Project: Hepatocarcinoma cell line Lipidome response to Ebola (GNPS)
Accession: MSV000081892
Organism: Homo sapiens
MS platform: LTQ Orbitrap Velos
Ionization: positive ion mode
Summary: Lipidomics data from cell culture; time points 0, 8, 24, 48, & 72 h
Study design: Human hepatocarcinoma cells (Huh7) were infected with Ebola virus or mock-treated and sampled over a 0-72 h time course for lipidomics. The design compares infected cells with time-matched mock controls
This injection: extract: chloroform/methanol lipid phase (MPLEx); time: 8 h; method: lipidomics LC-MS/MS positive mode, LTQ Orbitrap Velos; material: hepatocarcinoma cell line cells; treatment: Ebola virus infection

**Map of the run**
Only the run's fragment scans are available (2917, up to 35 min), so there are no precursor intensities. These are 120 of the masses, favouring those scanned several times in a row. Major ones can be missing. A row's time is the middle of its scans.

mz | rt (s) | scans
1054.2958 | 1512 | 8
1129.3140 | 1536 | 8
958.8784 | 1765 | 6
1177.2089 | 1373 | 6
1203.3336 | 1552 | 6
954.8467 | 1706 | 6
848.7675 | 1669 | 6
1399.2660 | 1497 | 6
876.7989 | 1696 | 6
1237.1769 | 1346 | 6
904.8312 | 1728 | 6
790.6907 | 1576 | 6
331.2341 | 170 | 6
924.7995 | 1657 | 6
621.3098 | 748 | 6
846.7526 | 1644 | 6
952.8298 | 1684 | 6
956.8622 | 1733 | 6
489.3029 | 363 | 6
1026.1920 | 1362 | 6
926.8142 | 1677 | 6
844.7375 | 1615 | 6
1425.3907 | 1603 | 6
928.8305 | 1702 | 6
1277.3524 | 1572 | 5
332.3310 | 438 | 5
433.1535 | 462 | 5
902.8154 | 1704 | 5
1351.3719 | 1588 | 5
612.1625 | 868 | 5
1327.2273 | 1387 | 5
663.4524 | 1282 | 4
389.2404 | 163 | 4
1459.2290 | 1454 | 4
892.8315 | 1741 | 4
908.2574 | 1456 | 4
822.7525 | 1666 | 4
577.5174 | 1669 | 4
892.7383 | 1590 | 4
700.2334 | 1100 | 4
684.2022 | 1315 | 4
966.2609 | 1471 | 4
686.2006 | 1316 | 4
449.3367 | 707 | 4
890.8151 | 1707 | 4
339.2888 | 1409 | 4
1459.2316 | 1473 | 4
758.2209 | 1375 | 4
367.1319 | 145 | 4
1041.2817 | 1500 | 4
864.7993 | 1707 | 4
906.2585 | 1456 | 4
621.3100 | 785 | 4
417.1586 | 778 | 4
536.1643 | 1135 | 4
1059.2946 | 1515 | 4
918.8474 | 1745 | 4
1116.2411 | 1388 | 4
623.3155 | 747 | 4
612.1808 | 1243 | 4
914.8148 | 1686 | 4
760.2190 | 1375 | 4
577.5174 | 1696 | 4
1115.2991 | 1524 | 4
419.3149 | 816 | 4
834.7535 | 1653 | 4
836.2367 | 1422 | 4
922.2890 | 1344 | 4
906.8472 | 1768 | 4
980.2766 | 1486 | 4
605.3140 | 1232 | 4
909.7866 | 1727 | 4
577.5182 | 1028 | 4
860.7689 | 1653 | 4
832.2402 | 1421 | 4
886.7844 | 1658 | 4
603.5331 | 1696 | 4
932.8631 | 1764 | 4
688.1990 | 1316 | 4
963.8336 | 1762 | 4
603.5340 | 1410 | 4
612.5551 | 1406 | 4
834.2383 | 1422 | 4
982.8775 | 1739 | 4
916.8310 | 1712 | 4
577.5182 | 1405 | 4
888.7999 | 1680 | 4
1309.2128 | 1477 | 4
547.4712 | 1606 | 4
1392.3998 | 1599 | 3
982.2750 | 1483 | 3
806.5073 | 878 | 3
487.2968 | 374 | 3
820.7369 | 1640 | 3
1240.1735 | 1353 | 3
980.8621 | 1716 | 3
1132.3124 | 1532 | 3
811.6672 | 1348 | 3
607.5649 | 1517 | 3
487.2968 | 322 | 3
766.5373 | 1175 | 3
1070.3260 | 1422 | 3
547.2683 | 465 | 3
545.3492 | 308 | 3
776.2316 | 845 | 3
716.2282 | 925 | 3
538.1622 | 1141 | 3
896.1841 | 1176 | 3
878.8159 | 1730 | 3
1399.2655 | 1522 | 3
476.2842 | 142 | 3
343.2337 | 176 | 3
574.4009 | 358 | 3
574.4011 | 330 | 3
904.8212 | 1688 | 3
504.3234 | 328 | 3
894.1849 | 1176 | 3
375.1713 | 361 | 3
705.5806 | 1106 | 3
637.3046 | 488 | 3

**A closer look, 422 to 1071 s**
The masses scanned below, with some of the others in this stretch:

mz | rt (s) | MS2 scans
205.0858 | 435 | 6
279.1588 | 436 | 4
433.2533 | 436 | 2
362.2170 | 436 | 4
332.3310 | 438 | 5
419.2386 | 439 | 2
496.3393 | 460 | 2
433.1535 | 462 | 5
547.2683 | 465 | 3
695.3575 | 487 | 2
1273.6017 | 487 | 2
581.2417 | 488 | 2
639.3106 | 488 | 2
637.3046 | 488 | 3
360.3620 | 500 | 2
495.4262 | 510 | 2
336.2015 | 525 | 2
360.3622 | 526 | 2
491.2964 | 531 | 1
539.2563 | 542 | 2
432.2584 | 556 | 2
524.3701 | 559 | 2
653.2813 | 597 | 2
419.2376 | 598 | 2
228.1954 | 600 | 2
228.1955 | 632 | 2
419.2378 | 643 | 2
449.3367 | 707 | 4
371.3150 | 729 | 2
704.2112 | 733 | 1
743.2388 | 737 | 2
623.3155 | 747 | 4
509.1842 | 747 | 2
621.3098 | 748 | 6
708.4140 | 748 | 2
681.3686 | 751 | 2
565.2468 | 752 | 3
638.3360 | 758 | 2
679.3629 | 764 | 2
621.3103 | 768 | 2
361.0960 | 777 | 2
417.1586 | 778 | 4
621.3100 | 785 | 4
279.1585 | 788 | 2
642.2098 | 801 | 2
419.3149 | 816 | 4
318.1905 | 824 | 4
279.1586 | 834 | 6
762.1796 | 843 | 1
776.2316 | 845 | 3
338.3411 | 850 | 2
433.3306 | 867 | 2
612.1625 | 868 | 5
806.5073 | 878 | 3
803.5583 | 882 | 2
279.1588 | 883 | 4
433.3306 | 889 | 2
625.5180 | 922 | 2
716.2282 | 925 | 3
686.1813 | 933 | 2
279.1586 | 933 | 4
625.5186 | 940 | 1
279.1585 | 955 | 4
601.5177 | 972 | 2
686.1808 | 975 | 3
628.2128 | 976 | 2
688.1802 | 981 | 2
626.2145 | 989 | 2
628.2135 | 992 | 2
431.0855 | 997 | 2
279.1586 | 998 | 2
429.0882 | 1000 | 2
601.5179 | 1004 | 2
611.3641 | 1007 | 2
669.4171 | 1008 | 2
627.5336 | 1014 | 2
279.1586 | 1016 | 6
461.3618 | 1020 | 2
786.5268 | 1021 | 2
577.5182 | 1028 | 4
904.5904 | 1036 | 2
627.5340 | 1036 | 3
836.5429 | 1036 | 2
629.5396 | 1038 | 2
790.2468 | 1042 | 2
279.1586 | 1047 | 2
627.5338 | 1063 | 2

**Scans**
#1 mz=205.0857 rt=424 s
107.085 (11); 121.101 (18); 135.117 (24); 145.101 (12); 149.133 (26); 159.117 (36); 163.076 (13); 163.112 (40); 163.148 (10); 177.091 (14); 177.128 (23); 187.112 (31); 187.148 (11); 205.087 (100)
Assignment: Ion formula probably C12H13O3+. This scan alone may not settle the call.

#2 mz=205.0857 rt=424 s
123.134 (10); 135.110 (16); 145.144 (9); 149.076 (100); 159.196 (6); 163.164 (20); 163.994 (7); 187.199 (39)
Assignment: Composition C12H13O3+; not identified further. Possibly formed in the source. Much of the strong signal is not assigned to this ion.

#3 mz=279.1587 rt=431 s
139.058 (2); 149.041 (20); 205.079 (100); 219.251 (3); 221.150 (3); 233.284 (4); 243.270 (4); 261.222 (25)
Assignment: Composition C16H23O4+; not identified further. This scan alone may not settle the call. Much of the strong signal is not assigned to this ion.

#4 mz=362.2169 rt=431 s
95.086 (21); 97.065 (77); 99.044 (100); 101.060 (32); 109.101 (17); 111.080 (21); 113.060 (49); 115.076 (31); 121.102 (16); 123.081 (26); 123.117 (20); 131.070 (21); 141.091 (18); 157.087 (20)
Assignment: Fragment formulas: 123.081 C8H11O+, 115.076 C6H11O2+, 113.060 C6H9O2+, 101.060 C5H9O2+, 99.044 C5H7O2+, 97.065 C6H9O+. Likely formula C17H28O7 ([M+NH4]+, ion C17H32NO7+).

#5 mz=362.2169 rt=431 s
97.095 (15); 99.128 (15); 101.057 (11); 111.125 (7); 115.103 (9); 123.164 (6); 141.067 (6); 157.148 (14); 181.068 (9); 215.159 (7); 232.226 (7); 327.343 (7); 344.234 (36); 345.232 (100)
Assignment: Composition C17H32NO7+; not identified further. This scan alone may not settle the call. Much of the strong signal is not assigned to this ion.

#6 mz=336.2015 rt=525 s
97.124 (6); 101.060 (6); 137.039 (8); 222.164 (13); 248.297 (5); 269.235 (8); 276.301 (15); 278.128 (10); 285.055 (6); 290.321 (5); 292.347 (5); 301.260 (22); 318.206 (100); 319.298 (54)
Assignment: Ion formula probably C15H30NO7+. Another ion of the same compound would help confirm this. Much of the strong signal is not assigned to this ion.

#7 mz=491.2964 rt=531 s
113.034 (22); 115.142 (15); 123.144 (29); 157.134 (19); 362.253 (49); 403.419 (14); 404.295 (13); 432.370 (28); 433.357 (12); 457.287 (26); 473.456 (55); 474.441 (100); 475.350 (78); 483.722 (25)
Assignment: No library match. No formula scored well. Small ions: 157.134 C8H17N2O+.

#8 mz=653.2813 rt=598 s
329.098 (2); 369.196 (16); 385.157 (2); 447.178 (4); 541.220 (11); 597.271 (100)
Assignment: Level 4: C36H39F3N2O6 | [M+H]+.

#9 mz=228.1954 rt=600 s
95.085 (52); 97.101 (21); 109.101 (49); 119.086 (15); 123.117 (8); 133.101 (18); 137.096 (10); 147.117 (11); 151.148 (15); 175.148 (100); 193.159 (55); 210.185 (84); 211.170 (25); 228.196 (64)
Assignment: Assigned product ions: 210.185 C13H24NO+, 193.159 C13H21O+, 175.148 C13H19+, 95.085 C7H11+. Composition C13H26NO2+; not identified further. Class: Fatty Acyls.

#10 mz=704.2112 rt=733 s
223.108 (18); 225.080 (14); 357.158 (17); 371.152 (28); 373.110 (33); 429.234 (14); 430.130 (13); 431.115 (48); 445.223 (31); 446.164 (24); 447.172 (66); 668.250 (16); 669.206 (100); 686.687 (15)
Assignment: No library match. No formula scored well.

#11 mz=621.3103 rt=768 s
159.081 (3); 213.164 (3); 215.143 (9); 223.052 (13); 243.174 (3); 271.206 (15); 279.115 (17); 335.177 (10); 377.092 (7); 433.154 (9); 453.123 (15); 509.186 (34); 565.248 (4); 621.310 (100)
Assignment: Assigned ions: 509.186 C25H35O7P2+, 279.115 C15H20O3P+, 271.206 C19H27O+. Likely formula C33H50O7P2 ([M+H]+, ion C33H51O7P2+).

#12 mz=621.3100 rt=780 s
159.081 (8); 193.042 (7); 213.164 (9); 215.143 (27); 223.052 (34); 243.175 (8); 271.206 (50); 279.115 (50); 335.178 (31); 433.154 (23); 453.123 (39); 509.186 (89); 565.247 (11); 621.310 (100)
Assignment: Fragments: 509.186 C25H35O7P2+, 279.115 C15H20O3P+, 271.206 C19H27O+. Likely formula C33H50O7P2 ([M+H]+, ion C33H51O7P2+).

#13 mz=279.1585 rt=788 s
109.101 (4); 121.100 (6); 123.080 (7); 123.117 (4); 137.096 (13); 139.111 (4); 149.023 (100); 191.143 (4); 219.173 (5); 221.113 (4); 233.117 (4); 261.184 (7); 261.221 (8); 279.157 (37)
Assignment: Fragment formulas: 149.023 C8H5O3+, 137.096 C9H13O+. Likely formula C16H22O4 ([M+H]+, ion C16H23O4+). Class: Benzene and substituted derivatives.
Possible structures for C16H22O4 [M+H]+ (probability): 0.07 Dibutyl phthalate, CCCCOC(=O)c1ccccc1C(=O)OCCCC | 0.04 Octyl hydrogen phthalate, CCCCCCCCOC(=O)c1ccccc1C(=O)O | 0.04 Diisobutyl phthalate, CC(C)COC(=O)c1ccccc1C(=O)OCC(C)C | 0.85 something else

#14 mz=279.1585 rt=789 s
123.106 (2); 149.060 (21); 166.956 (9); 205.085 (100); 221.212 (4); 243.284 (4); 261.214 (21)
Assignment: Assigned ions: 205.085 C12H13O3+, 149.060 C9H9O2+. Composition C16H23O4+; not identified further.

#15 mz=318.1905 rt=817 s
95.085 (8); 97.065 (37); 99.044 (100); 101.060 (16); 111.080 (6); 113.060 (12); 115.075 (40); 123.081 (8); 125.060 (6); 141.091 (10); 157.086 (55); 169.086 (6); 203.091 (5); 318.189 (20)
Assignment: Fragment formulas: 157.086 C8H13O3+, 115.075 C6H11O2+, 99.044 C5H7O2+, 97.065 C6H9O+. Likely formula C15H24O6 ([M+NH4]+, ion C15H28NO6+).

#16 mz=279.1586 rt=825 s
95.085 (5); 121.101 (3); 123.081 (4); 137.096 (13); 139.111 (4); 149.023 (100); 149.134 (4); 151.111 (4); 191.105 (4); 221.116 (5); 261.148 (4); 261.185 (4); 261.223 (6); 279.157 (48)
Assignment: Fragment formulas: 261.148 C16H21O3+, 151.111 C10H15O+, 149.023 C8H5O3+, 139.111 C9H15O+, 137.096 C9H13O+, 95.085 C7H11+. Composition C16H23O4+; not identified further.

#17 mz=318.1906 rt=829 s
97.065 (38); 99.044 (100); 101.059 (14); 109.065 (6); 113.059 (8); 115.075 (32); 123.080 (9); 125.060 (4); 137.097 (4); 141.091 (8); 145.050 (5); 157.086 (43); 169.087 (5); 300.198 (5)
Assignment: Assigned ions: 157.086 C8H13O3+, 115.075 C6H11O2+, 99.044 C5H7O2+, 97.065 C6H9O+. Likely formula C15H24O6 ([M+NH4]+, ion C15H28NO6+).

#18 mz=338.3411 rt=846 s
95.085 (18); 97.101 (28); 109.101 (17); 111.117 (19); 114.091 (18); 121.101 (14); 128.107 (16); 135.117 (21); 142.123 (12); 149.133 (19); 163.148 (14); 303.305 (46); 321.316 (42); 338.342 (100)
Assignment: Assigned product ions: 321.316 C22H41O+, 303.305 C22H39+. Likely formula C22H43NO ([M+H]+, ion C22H44NO+).

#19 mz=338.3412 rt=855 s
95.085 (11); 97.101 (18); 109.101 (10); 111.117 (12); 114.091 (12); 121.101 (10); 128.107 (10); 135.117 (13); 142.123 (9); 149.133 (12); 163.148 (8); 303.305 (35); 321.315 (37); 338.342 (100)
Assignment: Fragments: 321.315 C22H41O+, 303.305 C22H39+, 135.117 C10H15+, 114.091 C6H12NO+, 111.117 C8H15+, 97.101 C7H13+. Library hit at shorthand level: FA 22:1 amide | C22H43NO | [M+H]+.

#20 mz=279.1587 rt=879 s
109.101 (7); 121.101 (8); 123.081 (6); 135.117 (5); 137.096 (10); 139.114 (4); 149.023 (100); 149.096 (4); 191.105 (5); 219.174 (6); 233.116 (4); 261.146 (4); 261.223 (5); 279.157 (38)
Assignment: Fragments: 149.023 C8H5O3+, 137.096 C9H13O+. Likely formula C16H22O4 ([M+H]+, ion C16H23O4+).

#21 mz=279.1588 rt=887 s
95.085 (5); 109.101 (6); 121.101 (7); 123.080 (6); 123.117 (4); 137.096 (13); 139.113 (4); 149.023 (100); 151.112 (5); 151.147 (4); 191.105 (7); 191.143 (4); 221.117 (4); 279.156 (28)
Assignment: Peaks explained: 149.023 C8H5O3+, 137.096 C9H13O+, 121.101 C9H13+. Likely formula C16H22O4 ([M+H]+, ion C16H23O4+). Class: Benzene and substituted derivatives.

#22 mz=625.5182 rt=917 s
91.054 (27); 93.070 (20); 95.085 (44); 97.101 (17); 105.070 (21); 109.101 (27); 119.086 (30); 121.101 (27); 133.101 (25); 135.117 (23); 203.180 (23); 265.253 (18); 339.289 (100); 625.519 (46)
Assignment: Peaks explained: 339.289 C21H39O3+, 121.101 C9H13+, 119.086 C9H11+, 109.101 C8H13+, 95.085 C7H11+, 91.054 C7H7+. Likely formula C41H70O5 ([M+H-H2O]+, ion C41H69O4+).

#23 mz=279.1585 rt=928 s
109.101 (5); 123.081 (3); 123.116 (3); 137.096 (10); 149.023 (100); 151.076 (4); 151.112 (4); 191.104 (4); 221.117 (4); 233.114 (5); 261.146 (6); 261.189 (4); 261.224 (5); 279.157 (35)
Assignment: Peaks explained: 149.023 C8H5O3+, 137.096 C9H13O+, 109.101 C8H13+. Likely formula C16H22O4 ([M+H]+, ion C16H23O4+).

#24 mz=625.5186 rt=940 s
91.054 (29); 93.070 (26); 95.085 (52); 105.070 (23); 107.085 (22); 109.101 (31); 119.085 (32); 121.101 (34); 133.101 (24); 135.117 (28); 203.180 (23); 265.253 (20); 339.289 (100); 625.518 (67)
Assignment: Fragments: 339.289 C21H39O3+, 121.101 C9H13+, 95.085 C7H11+. Likely formula C41H70O5 ([M+H-H2O]+, ion C41H69O4+).

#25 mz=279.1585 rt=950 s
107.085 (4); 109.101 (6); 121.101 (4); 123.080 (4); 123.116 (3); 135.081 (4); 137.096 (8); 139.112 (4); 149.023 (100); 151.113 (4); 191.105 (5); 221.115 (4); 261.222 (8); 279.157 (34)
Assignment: Likely formula C16H22O4 ([M+H]+, ion C16H23O4+).

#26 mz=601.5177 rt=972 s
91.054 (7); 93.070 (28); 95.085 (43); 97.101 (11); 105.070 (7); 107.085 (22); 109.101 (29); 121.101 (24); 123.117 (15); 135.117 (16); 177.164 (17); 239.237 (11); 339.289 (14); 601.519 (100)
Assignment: Fragment formulas: 109.101 C8H13+, 95.085 C7H11+. Likely formula C39H70O5 ([M+H-H2O]+, ion C39H69O4+).

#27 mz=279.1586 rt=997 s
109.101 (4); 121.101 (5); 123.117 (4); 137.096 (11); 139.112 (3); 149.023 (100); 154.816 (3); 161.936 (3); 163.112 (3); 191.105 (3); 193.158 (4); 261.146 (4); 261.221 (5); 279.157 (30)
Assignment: Likely formula C16H22O4 ([M+H]+, ion C16H23O4+).

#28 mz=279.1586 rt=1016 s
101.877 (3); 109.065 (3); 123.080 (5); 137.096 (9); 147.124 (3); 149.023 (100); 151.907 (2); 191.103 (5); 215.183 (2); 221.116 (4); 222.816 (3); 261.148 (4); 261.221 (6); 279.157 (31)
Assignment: Fragments: 261.148 C16H21O3+, 221.116 C13H17O3+, 149.023 C8H5O3+, 137.096 C9H13O+, 123.080 C8H11O+. Likely formula C16H22O4 ([M+H]+, ion C16H23O4+). Class: Benzene and substituted derivatives.

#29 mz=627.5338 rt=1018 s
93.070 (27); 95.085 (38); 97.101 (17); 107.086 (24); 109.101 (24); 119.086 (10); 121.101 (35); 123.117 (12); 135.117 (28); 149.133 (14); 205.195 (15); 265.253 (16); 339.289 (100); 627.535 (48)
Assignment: Fragments: 339.289 C21H39O3+, 135.117 C10H15+, 121.101 C9H13+, 95.085 C7H11+. Likely formula C41H72O5 ([M+H-H2O]+, ion C41H71O4+).

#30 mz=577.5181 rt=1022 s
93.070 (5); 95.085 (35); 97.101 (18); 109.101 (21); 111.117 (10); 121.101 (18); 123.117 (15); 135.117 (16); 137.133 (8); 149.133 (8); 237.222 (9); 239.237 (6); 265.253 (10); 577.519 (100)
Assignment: Peaks explained: 121.101 C9H13+, 109.101 C8H13+, 97.101 C7H13+, 95.085 C7H11+. Composition C37H69O4+; not identified further.

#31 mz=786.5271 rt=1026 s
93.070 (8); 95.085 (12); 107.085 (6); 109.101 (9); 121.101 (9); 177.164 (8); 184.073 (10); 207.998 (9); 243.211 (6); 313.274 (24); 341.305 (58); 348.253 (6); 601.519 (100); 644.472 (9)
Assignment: Assigned product ions: 601.519 C39H69O4+, 341.305 C21H41O3+. Level 3: PS 36:3 | C42H76NO10P | [M+H]+. Only the total of carbons and double bonds is known.

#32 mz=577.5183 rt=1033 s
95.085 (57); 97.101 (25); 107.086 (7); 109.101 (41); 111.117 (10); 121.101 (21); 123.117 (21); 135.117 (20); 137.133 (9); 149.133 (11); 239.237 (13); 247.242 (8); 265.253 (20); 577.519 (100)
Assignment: Assigned ions: 123.117 C9H15+, 109.101 C8H13+, 97.101 C7H13+, 95.085 C7H11+. Composition C37H69O4+; not identified further.

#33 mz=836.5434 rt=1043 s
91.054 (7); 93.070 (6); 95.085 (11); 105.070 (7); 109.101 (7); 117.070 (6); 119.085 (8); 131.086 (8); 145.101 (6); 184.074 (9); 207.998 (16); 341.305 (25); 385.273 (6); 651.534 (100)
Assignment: Assigned product ions: 341.305 C21H41O3+, 131.086 C10H11+, 119.085 C9H11+, 105.070 C8H9+, 95.085 C7H11+, 91.054 C7H7+. Lipid: PS 40:6 (C46H78NO10P, [M+H]+).

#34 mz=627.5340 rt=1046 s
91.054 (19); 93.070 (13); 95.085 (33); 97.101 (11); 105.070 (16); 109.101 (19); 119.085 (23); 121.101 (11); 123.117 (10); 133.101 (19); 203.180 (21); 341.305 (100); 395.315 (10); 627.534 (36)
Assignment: Peaks explained: 341.305 C21H41O3+, 119.085 C9H11+, 95.085 C7H11+. Composition C41H71O4+; not identified further.

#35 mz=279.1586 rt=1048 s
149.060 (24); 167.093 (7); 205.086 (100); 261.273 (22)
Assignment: Fragment formulas: 205.086 C12H13O3+, 149.060 C9H9O2+. Likely formula C16H22O4 ([M+H]+, ion C16H23O4+).
Possible structures for C16H22O4 [M+H]+ (probability): 0.22 Dibutyl phthalate, CCCCOC(=O)c1ccccc1C(=O)OCCCC | 0.03 Diisobutyl phthalate, CC(C)COC(=O)c1ccccc1C(=O)OCC(C)C | 0.75 something else

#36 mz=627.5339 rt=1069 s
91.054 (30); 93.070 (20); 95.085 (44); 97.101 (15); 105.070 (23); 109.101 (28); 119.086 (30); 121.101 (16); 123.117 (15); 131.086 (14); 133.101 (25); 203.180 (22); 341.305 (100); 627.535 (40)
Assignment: Fragments: 341.305 C21H41O3+, 95.085 C7H11+. Composition C41H71O4+; not identified further.

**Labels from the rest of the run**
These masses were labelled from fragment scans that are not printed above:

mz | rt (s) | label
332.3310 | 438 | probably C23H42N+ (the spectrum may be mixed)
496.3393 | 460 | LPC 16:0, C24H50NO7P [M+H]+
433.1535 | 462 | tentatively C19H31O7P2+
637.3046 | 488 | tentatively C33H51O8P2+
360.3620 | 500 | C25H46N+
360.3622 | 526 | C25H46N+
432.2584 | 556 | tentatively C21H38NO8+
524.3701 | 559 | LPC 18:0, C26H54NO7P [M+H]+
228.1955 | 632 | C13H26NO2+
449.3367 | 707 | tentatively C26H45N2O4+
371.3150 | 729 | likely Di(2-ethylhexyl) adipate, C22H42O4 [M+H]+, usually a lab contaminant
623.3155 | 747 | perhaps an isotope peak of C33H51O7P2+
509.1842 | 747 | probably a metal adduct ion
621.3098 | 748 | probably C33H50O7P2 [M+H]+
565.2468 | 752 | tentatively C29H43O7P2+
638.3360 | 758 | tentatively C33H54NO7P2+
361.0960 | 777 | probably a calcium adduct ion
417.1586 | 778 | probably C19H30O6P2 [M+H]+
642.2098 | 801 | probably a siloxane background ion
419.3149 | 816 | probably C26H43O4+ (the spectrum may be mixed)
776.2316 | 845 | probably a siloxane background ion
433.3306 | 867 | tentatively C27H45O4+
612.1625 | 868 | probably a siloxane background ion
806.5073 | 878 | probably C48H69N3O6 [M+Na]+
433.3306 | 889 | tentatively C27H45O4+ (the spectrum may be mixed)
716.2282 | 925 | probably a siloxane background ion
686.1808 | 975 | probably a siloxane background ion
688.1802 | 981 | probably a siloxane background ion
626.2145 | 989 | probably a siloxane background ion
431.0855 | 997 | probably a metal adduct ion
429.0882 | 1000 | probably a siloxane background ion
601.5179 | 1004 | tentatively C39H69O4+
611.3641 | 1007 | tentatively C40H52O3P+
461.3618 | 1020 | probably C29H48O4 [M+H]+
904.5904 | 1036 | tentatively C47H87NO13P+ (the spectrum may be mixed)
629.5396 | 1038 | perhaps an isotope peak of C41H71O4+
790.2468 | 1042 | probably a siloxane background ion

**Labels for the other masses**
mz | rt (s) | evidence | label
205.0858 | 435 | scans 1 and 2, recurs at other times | tentatively C12H13O3+ (perhaps background, or a peak's tail)
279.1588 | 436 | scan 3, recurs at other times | probably C16H23O4+ (the spectrum may be mixed) (perhaps background, or a peak's tail)
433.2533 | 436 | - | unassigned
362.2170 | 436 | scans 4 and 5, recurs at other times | probably C17H28O7 [M+NH4]+ (perhaps background, or a peak's tail)
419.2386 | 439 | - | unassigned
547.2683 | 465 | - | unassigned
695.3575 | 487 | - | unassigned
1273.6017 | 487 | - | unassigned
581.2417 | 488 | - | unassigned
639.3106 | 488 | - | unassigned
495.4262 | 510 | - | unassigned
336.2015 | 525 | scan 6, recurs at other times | tentatively C15H30NO7+ (the spectrum may be mixed) (perhaps background, or a peak's tail)
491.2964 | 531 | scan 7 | unassigned
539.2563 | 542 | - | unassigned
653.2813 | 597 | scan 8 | probably C36H39F3N2O6 [M+H]+
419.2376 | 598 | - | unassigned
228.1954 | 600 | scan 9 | C13H26NO2+
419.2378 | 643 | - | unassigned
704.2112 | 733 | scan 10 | unassigned
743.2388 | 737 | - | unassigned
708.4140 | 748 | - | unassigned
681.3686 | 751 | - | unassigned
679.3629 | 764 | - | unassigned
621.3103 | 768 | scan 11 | probably C33H50O7P2 [M+H]+
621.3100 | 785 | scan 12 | probably C33H50O7P2 [M+H]+
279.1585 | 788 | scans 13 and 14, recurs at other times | probably C16H22O4 [M+H]+ (perhaps background, or a peak's tail)
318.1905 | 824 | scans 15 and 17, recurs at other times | probably C15H24O6 [M+NH4]+ (perhaps background, or a peak's tail)
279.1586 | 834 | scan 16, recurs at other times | C16H23O4+ (perhaps background, or a peak's tail)
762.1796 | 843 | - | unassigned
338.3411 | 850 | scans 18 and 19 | putatively FA 22:1 amide, C22H43NO [M+H]+, usually a lab contaminant
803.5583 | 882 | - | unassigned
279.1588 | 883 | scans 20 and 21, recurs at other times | probably C16H22O4 [M+H]+ (perhaps background, or a peak's tail)
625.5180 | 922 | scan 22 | probably C41H70O5 [M+H-H2O]+
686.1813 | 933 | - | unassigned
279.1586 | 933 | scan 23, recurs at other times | probably C16H22O4 [M+H]+ (perhaps background, or a peak's tail)
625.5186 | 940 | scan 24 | probably C41H70O5 [M+H-H2O]+
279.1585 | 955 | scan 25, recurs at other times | probably C16H22O4 [M+H]+ (perhaps background, or a peak's tail)
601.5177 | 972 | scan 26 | probably C39H70O5 [M+H-H2O]+
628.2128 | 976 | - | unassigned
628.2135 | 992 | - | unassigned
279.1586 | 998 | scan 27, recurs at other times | probably C16H22O4 [M+H]+ (perhaps background, or a peak's tail)
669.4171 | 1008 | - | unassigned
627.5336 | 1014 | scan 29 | probably C41H72O5 [M+H-H2O]+
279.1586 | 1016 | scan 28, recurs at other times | probably C16H22O4 [M+H]+ (perhaps background, or a peak's tail)
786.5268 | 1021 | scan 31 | PS 36:3, C42H76NO10P [M+H]+
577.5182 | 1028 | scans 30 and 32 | C37H69O4+
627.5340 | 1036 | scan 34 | C41H71O4+
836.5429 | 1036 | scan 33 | PS 40:6, C46H78NO10P [M+H]+
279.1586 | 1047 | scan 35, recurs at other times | probably C16H22O4 [M+H]+ (perhaps background, or a peak's tail)
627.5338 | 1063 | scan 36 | C41H71O4+